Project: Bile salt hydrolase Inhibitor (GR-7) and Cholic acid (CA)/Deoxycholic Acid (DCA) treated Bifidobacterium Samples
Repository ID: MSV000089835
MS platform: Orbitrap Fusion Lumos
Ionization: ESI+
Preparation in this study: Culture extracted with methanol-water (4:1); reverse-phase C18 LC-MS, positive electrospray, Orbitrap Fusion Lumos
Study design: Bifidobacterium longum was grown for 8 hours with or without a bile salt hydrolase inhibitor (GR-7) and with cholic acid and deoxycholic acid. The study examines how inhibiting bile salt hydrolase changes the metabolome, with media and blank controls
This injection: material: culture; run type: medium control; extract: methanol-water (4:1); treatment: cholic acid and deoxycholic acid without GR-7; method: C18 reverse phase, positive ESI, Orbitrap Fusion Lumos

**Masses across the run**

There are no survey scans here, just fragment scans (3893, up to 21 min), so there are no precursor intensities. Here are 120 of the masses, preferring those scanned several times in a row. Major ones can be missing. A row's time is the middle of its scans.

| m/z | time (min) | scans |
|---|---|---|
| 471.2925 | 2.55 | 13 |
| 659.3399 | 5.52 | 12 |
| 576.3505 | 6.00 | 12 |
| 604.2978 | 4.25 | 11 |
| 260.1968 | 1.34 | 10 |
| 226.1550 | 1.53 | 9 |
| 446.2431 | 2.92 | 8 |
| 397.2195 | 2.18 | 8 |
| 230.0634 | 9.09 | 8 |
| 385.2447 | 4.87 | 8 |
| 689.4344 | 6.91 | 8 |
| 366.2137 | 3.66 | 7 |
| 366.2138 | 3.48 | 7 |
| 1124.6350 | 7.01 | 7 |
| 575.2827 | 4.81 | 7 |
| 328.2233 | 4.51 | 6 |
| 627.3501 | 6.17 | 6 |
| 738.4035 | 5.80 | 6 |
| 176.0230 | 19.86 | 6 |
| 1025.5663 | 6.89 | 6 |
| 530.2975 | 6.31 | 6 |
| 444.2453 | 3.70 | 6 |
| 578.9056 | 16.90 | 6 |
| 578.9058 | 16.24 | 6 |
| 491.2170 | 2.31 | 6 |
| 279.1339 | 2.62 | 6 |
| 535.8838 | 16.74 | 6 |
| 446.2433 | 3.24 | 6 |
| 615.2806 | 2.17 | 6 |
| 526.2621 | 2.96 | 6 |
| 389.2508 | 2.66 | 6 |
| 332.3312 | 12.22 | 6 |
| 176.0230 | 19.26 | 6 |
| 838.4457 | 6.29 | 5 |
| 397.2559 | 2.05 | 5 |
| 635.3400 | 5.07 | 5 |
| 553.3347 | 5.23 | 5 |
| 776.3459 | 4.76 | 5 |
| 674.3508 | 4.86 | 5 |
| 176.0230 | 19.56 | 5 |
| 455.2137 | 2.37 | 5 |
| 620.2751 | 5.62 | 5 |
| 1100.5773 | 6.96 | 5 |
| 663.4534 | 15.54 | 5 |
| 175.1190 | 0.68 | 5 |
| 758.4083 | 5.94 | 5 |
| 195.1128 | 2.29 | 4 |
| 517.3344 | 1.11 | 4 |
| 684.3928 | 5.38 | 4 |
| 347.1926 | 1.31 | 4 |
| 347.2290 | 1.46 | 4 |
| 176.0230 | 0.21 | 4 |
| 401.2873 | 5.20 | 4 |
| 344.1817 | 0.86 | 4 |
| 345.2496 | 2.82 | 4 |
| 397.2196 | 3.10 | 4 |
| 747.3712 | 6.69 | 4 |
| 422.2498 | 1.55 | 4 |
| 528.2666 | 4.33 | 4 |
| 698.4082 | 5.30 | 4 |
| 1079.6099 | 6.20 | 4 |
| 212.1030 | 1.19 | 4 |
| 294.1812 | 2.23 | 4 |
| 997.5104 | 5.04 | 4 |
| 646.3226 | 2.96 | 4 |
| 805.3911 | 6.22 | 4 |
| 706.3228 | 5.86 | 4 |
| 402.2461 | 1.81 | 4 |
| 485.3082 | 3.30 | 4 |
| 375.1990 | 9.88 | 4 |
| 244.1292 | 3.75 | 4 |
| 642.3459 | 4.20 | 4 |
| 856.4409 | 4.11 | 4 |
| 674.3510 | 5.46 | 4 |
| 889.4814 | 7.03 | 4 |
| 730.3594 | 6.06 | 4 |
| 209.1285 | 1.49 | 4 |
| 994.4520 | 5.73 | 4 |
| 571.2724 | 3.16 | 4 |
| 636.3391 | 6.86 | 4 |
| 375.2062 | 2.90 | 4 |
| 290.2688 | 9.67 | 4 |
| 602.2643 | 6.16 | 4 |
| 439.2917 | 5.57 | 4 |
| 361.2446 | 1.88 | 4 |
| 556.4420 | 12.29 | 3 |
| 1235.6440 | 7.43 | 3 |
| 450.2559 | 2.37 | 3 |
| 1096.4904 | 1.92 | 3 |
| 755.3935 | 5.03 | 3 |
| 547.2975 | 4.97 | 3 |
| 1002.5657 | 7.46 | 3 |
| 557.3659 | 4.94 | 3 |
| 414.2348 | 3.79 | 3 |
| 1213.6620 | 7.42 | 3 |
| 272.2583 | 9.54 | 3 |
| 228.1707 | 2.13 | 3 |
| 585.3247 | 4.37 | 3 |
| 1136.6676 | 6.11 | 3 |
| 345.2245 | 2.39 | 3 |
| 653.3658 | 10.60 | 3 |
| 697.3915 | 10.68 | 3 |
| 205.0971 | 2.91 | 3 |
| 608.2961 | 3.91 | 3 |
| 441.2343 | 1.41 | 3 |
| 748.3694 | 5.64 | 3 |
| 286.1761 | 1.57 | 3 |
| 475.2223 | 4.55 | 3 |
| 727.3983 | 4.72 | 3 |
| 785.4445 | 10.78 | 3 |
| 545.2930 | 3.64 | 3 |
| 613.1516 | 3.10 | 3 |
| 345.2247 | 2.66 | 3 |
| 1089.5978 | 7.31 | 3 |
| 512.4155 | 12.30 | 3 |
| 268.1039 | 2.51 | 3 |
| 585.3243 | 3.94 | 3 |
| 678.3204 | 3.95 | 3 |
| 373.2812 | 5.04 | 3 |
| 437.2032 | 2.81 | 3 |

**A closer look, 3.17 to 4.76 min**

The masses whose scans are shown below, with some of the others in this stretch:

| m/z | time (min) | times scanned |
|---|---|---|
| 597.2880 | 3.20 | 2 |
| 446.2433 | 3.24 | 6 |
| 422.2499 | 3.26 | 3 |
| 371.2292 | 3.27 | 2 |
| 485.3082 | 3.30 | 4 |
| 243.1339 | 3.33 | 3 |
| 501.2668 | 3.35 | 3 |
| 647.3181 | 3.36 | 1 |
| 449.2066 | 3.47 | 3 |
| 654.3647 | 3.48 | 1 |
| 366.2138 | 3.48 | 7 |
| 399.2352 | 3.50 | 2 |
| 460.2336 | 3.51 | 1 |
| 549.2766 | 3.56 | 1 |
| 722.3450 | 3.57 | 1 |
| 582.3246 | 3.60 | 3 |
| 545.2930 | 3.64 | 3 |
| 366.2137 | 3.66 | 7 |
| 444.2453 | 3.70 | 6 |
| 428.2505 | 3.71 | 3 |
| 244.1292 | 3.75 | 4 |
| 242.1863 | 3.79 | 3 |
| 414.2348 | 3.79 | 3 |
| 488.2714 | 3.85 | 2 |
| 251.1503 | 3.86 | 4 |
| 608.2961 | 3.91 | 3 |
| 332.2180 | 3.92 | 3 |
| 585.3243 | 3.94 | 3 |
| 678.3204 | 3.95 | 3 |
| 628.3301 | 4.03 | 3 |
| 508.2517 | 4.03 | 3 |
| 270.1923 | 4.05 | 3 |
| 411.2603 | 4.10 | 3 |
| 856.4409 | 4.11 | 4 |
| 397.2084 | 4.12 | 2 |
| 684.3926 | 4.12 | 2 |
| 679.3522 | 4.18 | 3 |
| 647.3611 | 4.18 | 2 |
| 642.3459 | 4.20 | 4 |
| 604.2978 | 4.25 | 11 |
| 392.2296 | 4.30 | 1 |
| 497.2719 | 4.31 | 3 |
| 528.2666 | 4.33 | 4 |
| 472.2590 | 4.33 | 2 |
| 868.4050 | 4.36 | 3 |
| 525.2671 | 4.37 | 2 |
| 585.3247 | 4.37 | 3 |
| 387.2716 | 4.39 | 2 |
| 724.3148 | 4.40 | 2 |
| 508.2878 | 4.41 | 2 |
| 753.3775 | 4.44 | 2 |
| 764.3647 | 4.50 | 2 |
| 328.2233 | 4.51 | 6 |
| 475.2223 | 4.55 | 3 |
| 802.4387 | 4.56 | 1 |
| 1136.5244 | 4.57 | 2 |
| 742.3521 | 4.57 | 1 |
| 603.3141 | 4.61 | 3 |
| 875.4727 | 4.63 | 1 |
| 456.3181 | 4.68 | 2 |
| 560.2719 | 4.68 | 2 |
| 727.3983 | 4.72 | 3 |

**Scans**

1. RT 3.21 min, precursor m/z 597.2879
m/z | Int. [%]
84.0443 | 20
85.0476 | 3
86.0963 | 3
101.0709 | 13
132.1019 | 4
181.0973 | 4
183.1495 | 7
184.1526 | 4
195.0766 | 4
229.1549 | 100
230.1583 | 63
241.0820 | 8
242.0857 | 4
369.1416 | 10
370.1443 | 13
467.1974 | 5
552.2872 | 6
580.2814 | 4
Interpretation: Best ion formula, uncertain: C26H41N6O10+. (p = 0.81).
Peak assignments: 370.1443 = C12H24N3O10+; 369.1416 = C17H23NO8+•; 229.1549 = C11H21N2O3+; 183.1495 = C10H19N2O+; 132.1019 = C6H14NO2+; 101.0709 = C4H9N2O+; 84.0443 = C4H6NO+

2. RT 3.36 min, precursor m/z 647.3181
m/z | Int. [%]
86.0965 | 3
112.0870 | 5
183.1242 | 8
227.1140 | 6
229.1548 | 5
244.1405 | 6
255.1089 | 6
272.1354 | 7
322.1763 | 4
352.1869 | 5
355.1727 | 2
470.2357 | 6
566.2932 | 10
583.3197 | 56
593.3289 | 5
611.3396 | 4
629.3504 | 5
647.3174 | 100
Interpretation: Low-mass fragments fit 112.0870 C5H10N3+, 86.0965 C5H12N+. Formula: undetermined. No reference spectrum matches.

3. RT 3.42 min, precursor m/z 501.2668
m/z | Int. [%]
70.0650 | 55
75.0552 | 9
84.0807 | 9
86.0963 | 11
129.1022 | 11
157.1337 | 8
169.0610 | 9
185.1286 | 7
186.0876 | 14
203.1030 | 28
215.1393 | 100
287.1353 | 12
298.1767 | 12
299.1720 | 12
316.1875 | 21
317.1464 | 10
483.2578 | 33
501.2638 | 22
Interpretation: C21H37N6O8+; most likely C21H36N6O8 as [M+H]+. No structure assigned. (p = 0.92). Class: Polypeptides. A better scan would help confirm this.
Peak assignments: 501.2638 = C21H37N6O8+ precursor; 317.1464 = C14H23NO7+•; 298.1767 = C14H24N3O4+; 287.1353 = C11H19N4O5+; 215.1393 = C10H19N2O3+; 186.0876 = C7H12N3O3+; 185.1286 = C9H17N2O2+; 169.0610 = C7H9N2O3+; 157.1337 = C8H17N2O+; 129.1022 = C6H13N2O+; 86.0963 = C5H12N+; 84.0807 = C5H10N+; 75.0552 = C2H7N2O+; 70.0650 = C4H8N+

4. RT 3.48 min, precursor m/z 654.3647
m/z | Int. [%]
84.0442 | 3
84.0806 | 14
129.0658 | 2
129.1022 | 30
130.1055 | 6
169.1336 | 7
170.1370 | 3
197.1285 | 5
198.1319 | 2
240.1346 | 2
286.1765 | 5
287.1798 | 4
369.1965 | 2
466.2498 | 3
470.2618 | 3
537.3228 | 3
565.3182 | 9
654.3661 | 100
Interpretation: C29H49N8O9+; most likely C29H48N8O9 as [M+H]+. No structure assigned. What was isolated is the M+1 isotope of that ion. (p = 0.91)

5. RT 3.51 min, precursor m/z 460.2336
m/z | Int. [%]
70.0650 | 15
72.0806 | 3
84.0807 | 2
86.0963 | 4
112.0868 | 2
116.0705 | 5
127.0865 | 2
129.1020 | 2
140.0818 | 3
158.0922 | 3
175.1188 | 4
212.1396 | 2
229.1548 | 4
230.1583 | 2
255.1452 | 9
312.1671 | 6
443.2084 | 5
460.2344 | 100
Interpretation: C18H34N7O5S+; most likely C18H33N7O5S as [M+H]+. No structure assigned. (p = 0.84).
Peak assignments: 460.2344 = C18H34N7O5S+ precursor; 312.1671 = C13H22N5O4+; 255.1452 = C11H19N4O3+; 229.1548 = C11H21N2O3+; 212.1396 = C10H18N3O2+; 175.1188 = C6H15N4O2+; 158.0922 = C6H12N3O2+; 140.0818 = C6H10N3O+; 129.1020 = C6H13N2O+; 127.0865 = C6H11N2O+; 116.0705 = C5H10NO2+; 112.0868 = C5H10N3+; 86.0963 = C5H12N+; 84.0807 = C5H10N+; 72.0806 = C4H10N+; 70.0650 = C4H8N+
Candidates for C18H33N7O5S [M+H]+, with the chance of each: CSCCC(N)C(=O)NCC(=O)N1CCCC1C(=O)NC(CCCNC(=N)N)C(=O)O (in silico) 0.14; CSCCC(NC(=O)CN)C(=O)N1CCCC1C(=O)NC(CCCN=C(N)N)C(=O)O 0.03; none of these 0.83

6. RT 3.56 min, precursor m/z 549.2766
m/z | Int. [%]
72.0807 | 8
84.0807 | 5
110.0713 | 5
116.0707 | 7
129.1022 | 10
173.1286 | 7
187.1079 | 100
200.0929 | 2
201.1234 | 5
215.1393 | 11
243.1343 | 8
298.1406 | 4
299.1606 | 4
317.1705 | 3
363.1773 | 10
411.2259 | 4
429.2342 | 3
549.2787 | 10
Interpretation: Low-mass fragments fit 173.1286 C8H17N2O2+, 129.1022 C6H13N2O+, 116.0707 C5H10NO2+, 110.0713 C5H8N3+, 84.0807 C5H10N+, 72.0807 C4H10N+. Formula: undetermined. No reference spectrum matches.

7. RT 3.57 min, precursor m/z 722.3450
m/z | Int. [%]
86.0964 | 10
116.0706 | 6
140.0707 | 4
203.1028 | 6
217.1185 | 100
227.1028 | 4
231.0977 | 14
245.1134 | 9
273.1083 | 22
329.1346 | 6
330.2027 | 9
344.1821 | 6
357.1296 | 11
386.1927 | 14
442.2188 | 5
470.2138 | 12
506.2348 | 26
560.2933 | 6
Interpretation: Low-mass fragments fit 116.0706 C5H10NO2+, 86.0964 C5H12N+. Formula: undetermined. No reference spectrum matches.

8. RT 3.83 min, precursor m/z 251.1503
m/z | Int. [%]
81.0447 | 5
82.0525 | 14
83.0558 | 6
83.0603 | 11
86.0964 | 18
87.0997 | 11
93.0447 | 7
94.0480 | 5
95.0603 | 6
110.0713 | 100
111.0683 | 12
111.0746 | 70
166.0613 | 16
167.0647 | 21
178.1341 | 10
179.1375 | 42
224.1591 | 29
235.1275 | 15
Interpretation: Best ion formula, uncertain: C12H19N4O2+. Some main peaks are unassigned, so the spectrum may be mixed.

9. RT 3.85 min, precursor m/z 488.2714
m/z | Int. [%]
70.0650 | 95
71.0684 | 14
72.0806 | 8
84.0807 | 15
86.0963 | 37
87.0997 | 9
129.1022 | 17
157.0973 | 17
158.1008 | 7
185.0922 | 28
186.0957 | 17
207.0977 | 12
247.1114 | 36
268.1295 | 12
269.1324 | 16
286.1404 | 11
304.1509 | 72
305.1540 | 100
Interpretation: C21H38N5O8+; most likely C21H37N5O8 as [M+H]+. No structure assigned. (p = 0.95).
Peak assignments: 304.1509 = C12H22N3O6+; 286.1404 = C12H20N3O5+; 268.1295 = C12H18N3O4+; 247.1114 = C18H15O+; 207.0977 = C7H15N2O5+; 185.0922 = C8H13N2O3+; 157.0973 = C7H13N2O2+; 129.1022 = C6H13N2O+; 86.0963 = C5H12N+; 84.0807 = C5H10N+; 72.0806 = C4H10N+; 70.0650 = C4H8N+
Candidates for C21H37N5O8 [M+H]+, with the chance of each: CC(C)CC(N)C(=O)NC(C)C(=O)N1CCCC1C(=O)NC(CO)C(=O)NC(C(=O)O)C(C)O 0.07; CC(C)CC(NC(=O)C(C)N)C(=O)N1CCCC1C(=O)NC(CO)C(=O)NC(C(=O)O)C(C)O (in silico) 0.03; none of these 0.90

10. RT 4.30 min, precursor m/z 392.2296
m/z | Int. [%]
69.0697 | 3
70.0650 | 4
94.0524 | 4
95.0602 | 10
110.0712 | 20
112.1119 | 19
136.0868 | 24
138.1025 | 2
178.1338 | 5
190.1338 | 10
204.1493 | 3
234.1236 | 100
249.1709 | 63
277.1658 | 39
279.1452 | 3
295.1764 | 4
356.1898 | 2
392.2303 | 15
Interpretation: Low-mass fragments fit 136.0868 C7H10N3+, 112.1119 C7H14N+, 110.0712 C5H8N3+, 95.0602 C5H7N2+. Candidate ion formulas, none certain: C19H30N5O4+, score 0.26. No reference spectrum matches.

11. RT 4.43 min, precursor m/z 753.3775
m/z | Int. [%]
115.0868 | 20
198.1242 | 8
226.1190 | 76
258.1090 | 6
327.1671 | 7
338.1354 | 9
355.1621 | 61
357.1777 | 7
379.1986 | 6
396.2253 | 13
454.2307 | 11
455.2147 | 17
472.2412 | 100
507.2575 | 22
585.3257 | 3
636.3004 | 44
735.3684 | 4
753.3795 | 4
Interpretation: C33H53N8O12+; most likely C33H52N8O12 as [M+H]+. No structure assigned. (p = 0.87).
Peak assignments: 753.3795 = C33H53N8O12+ precursor; 735.3684 = C33H51N8O11+; 507.2575 = C27H39O9+; 455.2147 = C21H27N8O4+; 379.1986 = C19H23N8O+; 357.1777 = C16H21N8O2+; 355.1621 = C16H19N8O2+; 338.1354 = C16H16N7O2+; 327.1671 = C15H19N8O+; 226.1190 = C10H16N3O3+; 198.1242 = C9H16N3O2+; 115.0868 = C5H11N2O+

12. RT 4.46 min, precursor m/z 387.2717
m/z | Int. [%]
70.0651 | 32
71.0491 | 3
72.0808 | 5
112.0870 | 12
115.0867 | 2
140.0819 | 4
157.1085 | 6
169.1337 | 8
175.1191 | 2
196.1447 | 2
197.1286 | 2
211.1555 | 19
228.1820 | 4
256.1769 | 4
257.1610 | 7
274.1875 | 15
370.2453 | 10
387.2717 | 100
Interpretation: C17H35N6O4+; most likely C17H34N6O4 as [M+H]+. No structure assigned. (p = 0.97).
Peak assignments: 387.2717 = C17H35N6O4+ precursor; 370.2453 = C17H32N5O4+; 274.1875 = C11H24N5O3+; 257.1610 = C11H21N4O3+; 256.1769 = C11H22N5O2+; 228.1820 = C10H22N5O+; 211.1555 = C10H19N4O+; 197.1286 = C10H17N2O2+; 196.1447 = C10H18N3O+; 175.1191 = C6H15N4O2+; 169.1337 = C9H17N2O+; 157.1085 = C6H13N4O+; 140.0819 = C6H10N3O+; 115.0867 = C5H11N2O+; 112.0870 = C5H10N3+; 72.0808 = C4H10N+; 71.0491 = C4H7O+; 70.0651 = C4H8N+
Candidates for C17H34N6O4 [M+H]+, with the chance of each: Arg-Val-Ile, CCC(C)C(NC(=O)C(NC(=O)C(N)CCCN=C(N)N)C(C)C)C(=O)O 0.17; Arg-Val-Leu, CC(C)CC(NC(=O)C(NC(=O)C(N)CCCN=C(N)N)C(C)C)C(=O)O 0.09; none of these 0.74

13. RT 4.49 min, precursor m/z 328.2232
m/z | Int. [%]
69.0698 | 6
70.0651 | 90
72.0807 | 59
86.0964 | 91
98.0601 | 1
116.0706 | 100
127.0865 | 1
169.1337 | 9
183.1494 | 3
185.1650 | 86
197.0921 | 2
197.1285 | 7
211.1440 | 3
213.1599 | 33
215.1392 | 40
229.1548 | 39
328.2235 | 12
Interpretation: C16H30N3O4+; most likely C16H29N3O4 as [M+H]+. No structure assigned. (p = 0.99).
Peak assignments: 328.2235 = C16H30N3O4+ precursor; 229.1548 = C11H21N2O3+; 215.1392 = C10H19N2O3+; 213.1599 = C11H21N2O2+; 197.1285 = C10H17N2O2+; 185.1650 = C10H21N2O+; 169.1337 = C9H17N2O+; 116.0706 = C5H10NO2+; 86.0964 = C5H12N+; 72.0807 = C4H10N+; 70.0651 = C4H8N+; 69.0698 = C5H9+
Candidates for C16H29N3O4 [M+H]+, with the chance of each: Ile-Val-Pro, CCC(C)C(N)C(=O)NC(C(=O)N1CCCC1C(=O)O)C(C)C 0.14; Leu-Val-Pro, CC(C)CC(N)C(=O)NC(C(=O)N1CCCC1C(=O)O)C(C)C 0.06; Val-Ile-Pro, CCC(C)C(NC(=O)C(N)C(C)C)C(=O)N1CCCC1C(=O)O 0.06; none of these 0.74

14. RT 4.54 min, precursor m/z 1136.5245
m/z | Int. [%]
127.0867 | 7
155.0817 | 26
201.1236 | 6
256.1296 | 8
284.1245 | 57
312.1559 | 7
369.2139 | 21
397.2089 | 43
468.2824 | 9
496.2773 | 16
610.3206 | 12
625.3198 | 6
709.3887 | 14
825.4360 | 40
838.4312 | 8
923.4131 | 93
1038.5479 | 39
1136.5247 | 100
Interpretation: Losses from the precursor: H3PO4 to 1038.5479. Low-mass fragments fit 155.0817 C7H11N2O2+, 127.0867 C6H11N2O+. Formula: undetermined. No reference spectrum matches.

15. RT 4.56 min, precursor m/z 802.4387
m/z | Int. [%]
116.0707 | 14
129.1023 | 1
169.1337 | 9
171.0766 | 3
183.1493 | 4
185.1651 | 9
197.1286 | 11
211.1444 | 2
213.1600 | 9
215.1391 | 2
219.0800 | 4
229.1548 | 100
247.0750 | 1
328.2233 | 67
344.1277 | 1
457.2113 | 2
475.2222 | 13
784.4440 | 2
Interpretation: Low-mass fragments fit 169.1337 C9H17N2O+, 116.0707 C5H10NO2+. Formula: undetermined. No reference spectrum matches.

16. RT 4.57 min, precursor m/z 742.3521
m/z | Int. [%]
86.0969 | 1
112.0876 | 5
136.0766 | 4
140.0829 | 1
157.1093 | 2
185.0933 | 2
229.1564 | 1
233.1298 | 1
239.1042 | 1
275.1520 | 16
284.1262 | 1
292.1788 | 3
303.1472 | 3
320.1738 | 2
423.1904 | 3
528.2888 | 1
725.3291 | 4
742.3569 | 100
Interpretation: Formula: undetermined. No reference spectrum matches.

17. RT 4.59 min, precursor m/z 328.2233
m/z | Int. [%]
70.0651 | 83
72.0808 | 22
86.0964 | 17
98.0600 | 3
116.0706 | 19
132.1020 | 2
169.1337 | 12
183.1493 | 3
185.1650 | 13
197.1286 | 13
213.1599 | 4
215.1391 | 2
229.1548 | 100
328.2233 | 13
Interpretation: [M+H]+ of C16H29N3O4; a weak lead is Diprotin B, CC(C)CC(NC(=O)C1CCCN1C(=O)C(N)C(C)C)C(=O)O or something close to it. (p = 0.52).
Peak assignments: 328.2233 = C16H30N3O4+ precursor; 229.1548 = C11H21N2O3+; 213.1599 = C11H21N2O2+; 197.1286 = C10H17N2O2+; 185.1650 = C10H21N2O+; 169.1337 = C9H17N2O+; 116.0706 = C5H10NO2+; 86.0964 = C5H12N+; 72.0808 = C4H10N+; 70.0651 = C4H8N+
Candidates for C16H29N3O4 [M+H]+, with the chance of each: Diprotin B, CC(C)CC(NC(=O)C1CCCN1C(=O)C(N)C(C)C)C(=O)O 0.30; CCC(C)C(NC(=O)C1CCCN1C(=O)C(N)C(C)C)C(=O)O 0.11; none of these 0.59

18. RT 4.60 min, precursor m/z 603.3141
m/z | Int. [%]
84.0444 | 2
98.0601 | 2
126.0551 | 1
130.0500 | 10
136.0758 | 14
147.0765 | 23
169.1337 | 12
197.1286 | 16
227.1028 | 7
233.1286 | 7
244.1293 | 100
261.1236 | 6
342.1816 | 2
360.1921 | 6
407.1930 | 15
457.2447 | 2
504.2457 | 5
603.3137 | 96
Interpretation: [M+H]+ of C29H42N6O8; probably CC(C)C(N)C(=O)N1CCCC1C(=O)NC(Cc1ccc(O)cc1)C(=O)N1CCCC1C(=O)NC(CCC(N)=O)C(=O)O or a near isomer. (p = 0.78).
Peak assignments: 603.3137 = C29H43N6O8+ precursor; 504.2457 = C24H34N5O7+; 407.1930 = C19H27N4O6+; 360.1921 = C19H26N3O4+; 261.1236 = C14H17N2O3+; 244.1293 = C10H18N3O4+; 233.1286 = C13H17N2O2+; 197.1286 = C10H17N2O2+; 169.1337 = C9H17N2O+; 147.0765 = C5H11N2O3+; 136.0758 = C8H10NO+; 130.0500 = C5H8NO3+

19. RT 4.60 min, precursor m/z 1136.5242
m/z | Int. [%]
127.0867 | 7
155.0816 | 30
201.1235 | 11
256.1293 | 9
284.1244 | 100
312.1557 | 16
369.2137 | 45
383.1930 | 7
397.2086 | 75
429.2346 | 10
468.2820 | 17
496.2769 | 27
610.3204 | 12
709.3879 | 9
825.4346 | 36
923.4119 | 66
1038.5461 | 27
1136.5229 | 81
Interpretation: Losses from the precursor: H3PO4 to 1038.5461. Low-mass fragments fit 155.0816 C7H11N2O2+, 127.0867 C6H11N2O+. Formula: undetermined. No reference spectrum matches.

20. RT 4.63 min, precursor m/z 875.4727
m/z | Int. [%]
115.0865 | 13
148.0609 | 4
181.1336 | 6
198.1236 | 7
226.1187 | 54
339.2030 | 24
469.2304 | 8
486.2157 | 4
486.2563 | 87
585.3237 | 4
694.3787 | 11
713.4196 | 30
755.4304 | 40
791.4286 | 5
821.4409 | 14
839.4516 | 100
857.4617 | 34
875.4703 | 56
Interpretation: Losses from the precursor: H2O to 857.4617, 2 H2O to 839.4516, 3 H2O to 821.4409, C6H10O5 to 713.4196. Low-mass fragments fit 115.0865 C5H11N2O+. Formula: undetermined. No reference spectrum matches.

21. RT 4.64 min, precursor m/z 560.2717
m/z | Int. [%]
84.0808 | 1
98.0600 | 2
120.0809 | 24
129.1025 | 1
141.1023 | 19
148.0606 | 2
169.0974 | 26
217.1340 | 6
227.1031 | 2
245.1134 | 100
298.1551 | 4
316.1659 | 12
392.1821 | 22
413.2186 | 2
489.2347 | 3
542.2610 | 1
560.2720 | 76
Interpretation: [M+H]+ of C27H37N5O8; probably CC(N)C(=O)N1CCCC1C(=O)NC(Cc1ccccc1)C(=O)N1CCCC1C(=O)NC(CCC(=O)O)C(=O)O or a near isomer. (p = 0.77).
Peak assignments: 560.2720 = C27H38N5O8+ precursor; 392.1821 = C19H26N3O6+; 316.1659 = C17H22N3O3+; 298.1551 = C17H20N3O2+; 245.1134 = C10H17N2O5+; 217.1340 = C13H17N2O+; 169.0974 = C8H13N2O2+; 141.1023 = C7H13N2O+; 120.0809 = C8H10N+

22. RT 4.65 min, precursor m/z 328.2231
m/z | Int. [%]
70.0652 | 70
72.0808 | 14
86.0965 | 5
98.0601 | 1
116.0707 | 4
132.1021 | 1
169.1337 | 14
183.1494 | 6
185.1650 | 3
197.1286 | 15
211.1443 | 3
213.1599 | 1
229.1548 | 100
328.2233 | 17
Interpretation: [M+H]+ of C16H29N3O4; a weak lead is Diprotin B, CC(C)CC(NC(=O)C1CCCN1C(=O)C(N)C(C)C)C(=O)O or something close to it. (p = 0.52). Class: Carboxylic acids and derivatives.
Peak assignments: 328.2233 = C16H30N3O4+ precursor; 229.1548 = C11H21N2O3+; 197.1286 = C10H17N2O2+; 183.1494 = C10H19N2O+; 169.1337 = C9H17N2O+; 86.0965 = C5H12N+; 72.0808 = C4H10N+; 70.0652 = C4H8N+
Candidates for C16H29N3O4 [M+H]+, with the chance of each: Diprotin B, CC(C)CC(NC(=O)C1CCCN1C(=O)C(N)C(C)C)C(=O)O 0.30; CCC(C)C(NC(=O)C1CCCN1C(=O)C(N)C(C)C)C(=O)O 0.11; none of these 0.59

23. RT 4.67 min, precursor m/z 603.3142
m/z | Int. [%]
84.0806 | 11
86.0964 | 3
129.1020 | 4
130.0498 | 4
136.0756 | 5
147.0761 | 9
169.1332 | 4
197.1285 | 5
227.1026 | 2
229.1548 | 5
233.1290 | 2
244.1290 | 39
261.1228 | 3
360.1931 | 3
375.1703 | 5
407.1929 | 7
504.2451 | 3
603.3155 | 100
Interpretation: [M+H]+ of C29H42N6O8; probably CC(C)C(N)C(=O)N1CCCC1C(=O)NC(Cc1ccc(O)cc1)C(=O)N1CCCC1C(=O)NC(CCC(N)=O)C(=O)O or a near isomer. (p = 0.75).
Peak assignments: 603.3155 = C29H43N6O8+ precursor; 504.2451 = C24H34N5O7+; 407.1929 = C19H27N4O6+; 261.1228 = C14H17N2O3+; 244.1290 = C10H18N3O4+; 233.1290 = C13H17N2O2+; 229.1548 = C11H21N2O3+; 227.1026 = C10H15N2O4+; 197.1285 = C10H17N2O2+; 169.1332 = C9H17N2O+; 147.0761 = C5H11N2O3+; 136.0756 = C8H10NO+; 130.0498 = C5H8NO3+; 129.1020 = C6H13N2O+; 86.0964 = C5H12N+; 84.0806 = C5H10N+

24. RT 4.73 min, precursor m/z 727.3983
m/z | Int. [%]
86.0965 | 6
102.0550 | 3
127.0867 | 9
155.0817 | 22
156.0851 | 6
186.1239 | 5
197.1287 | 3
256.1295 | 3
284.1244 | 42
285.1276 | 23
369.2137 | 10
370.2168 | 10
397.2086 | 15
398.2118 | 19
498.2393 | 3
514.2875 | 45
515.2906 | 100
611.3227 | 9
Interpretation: C32H55N8O11+; most likely C32H54N8O11 as [M+H]+. No structure assigned. (p = 0.89). Class: Carboxylic acids and derivatives. A better scan would help confirm this.
Peak assignments: 514.2875 = C23H40N5O8+; 370.2168 = C26H28NO+; 186.1239 = C8H16N3O2+; 155.0817 = C7H11N2O2+; 127.0867 = C6H11N2O+; 86.0965 = C5H12N+

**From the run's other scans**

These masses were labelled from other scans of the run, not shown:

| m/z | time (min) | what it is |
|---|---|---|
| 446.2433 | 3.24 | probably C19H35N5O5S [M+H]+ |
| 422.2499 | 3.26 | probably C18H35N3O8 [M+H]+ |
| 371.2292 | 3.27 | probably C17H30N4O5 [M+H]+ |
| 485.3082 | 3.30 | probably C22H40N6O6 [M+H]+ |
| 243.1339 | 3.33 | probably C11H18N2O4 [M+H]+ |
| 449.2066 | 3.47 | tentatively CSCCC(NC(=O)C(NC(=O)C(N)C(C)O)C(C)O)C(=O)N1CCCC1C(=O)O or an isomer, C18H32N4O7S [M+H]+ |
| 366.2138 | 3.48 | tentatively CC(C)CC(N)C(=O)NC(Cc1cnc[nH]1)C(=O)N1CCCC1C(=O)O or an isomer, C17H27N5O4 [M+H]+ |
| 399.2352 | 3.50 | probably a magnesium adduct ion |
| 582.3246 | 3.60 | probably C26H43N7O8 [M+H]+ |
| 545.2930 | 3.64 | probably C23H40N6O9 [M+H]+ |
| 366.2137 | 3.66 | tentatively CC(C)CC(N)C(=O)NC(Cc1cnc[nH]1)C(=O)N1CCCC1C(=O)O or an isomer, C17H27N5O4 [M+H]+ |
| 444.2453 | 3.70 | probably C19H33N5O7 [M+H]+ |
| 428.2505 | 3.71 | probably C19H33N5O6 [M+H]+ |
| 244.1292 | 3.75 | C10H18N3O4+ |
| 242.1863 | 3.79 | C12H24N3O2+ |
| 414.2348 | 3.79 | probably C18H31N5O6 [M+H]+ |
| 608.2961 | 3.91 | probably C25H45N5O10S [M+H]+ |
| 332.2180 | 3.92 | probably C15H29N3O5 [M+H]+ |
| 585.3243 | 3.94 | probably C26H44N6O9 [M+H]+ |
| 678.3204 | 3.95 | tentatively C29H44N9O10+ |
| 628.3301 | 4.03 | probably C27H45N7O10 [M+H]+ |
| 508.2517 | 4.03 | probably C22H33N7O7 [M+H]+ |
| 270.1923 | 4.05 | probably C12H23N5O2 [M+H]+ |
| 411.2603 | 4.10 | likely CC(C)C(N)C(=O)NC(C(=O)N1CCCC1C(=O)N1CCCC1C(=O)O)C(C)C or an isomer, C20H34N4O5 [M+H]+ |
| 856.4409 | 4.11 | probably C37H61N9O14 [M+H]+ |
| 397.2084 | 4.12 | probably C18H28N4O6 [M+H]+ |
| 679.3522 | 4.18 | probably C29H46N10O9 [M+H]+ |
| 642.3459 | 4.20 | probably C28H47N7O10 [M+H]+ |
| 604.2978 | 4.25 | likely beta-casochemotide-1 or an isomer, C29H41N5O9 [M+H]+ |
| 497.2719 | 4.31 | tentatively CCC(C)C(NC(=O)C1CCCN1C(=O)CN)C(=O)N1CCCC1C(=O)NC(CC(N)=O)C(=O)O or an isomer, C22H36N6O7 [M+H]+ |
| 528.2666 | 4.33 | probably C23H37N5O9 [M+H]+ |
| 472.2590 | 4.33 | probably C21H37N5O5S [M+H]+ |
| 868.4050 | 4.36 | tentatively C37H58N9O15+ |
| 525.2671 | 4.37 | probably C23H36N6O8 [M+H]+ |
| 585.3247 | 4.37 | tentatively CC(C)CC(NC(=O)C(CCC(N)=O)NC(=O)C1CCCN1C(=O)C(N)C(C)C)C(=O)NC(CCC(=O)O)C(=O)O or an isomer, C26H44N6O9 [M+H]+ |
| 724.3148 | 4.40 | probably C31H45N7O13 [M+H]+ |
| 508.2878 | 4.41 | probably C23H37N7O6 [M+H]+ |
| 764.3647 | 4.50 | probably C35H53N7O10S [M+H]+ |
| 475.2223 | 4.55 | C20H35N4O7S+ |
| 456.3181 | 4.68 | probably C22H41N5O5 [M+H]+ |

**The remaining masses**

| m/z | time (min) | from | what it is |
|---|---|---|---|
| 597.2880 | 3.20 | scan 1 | tentatively C26H41N6O10+ |
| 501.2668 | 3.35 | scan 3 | probably C21H36N6O8 [M+H]+ |
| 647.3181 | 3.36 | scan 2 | unlabelled |
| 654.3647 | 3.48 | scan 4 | perhaps an isotope peak of C29H49N8O9+ |
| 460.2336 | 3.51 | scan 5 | probably C18H33N7O5S [M+H]+ |
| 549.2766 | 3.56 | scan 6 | unlabelled |
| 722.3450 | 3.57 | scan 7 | unlabelled |
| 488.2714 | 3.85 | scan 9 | probably C21H37N5O8 [M+H]+ |
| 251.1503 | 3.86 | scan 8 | tentatively C12H19N4O2+ (the spectrum may be mixed) |
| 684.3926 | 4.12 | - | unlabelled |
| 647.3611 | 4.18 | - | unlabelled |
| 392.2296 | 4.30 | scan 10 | unlabelled |
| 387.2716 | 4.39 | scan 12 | probably C17H34N6O4 [M+H]+ |
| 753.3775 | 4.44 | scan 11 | probably C33H52N8O12 [M+H]+ |
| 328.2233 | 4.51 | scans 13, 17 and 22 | tentatively Diprotin B or an isomer, C16H29N3O4 [M+H]+ |
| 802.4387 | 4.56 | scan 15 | unlabelled |
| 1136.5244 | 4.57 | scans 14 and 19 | unlabelled |
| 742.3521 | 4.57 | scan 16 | unlabelled |
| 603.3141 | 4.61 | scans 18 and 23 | likely CC(C)C(N)C(=O)N1CCCC1C(=O)NC(Cc1ccc(O)cc1)C(=O)N1CCCC1C(=O)NC(CCC(N)=O)C(=O)O or an isomer, C29H42N6O8 [M+H]+ |
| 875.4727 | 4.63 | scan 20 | unlabelled |
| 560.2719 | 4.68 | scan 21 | likely CC(N)C(=O)N1CCCC1C(=O)NC(Cc1ccccc1)C(=O)N1CCCC1C(=O)NC(CCC(=O)O)C(=O)O or an isomer, C27H37N5O8 [M+H]+ |
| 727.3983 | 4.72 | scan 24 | probably C32H54N8O11 [M+H]+ |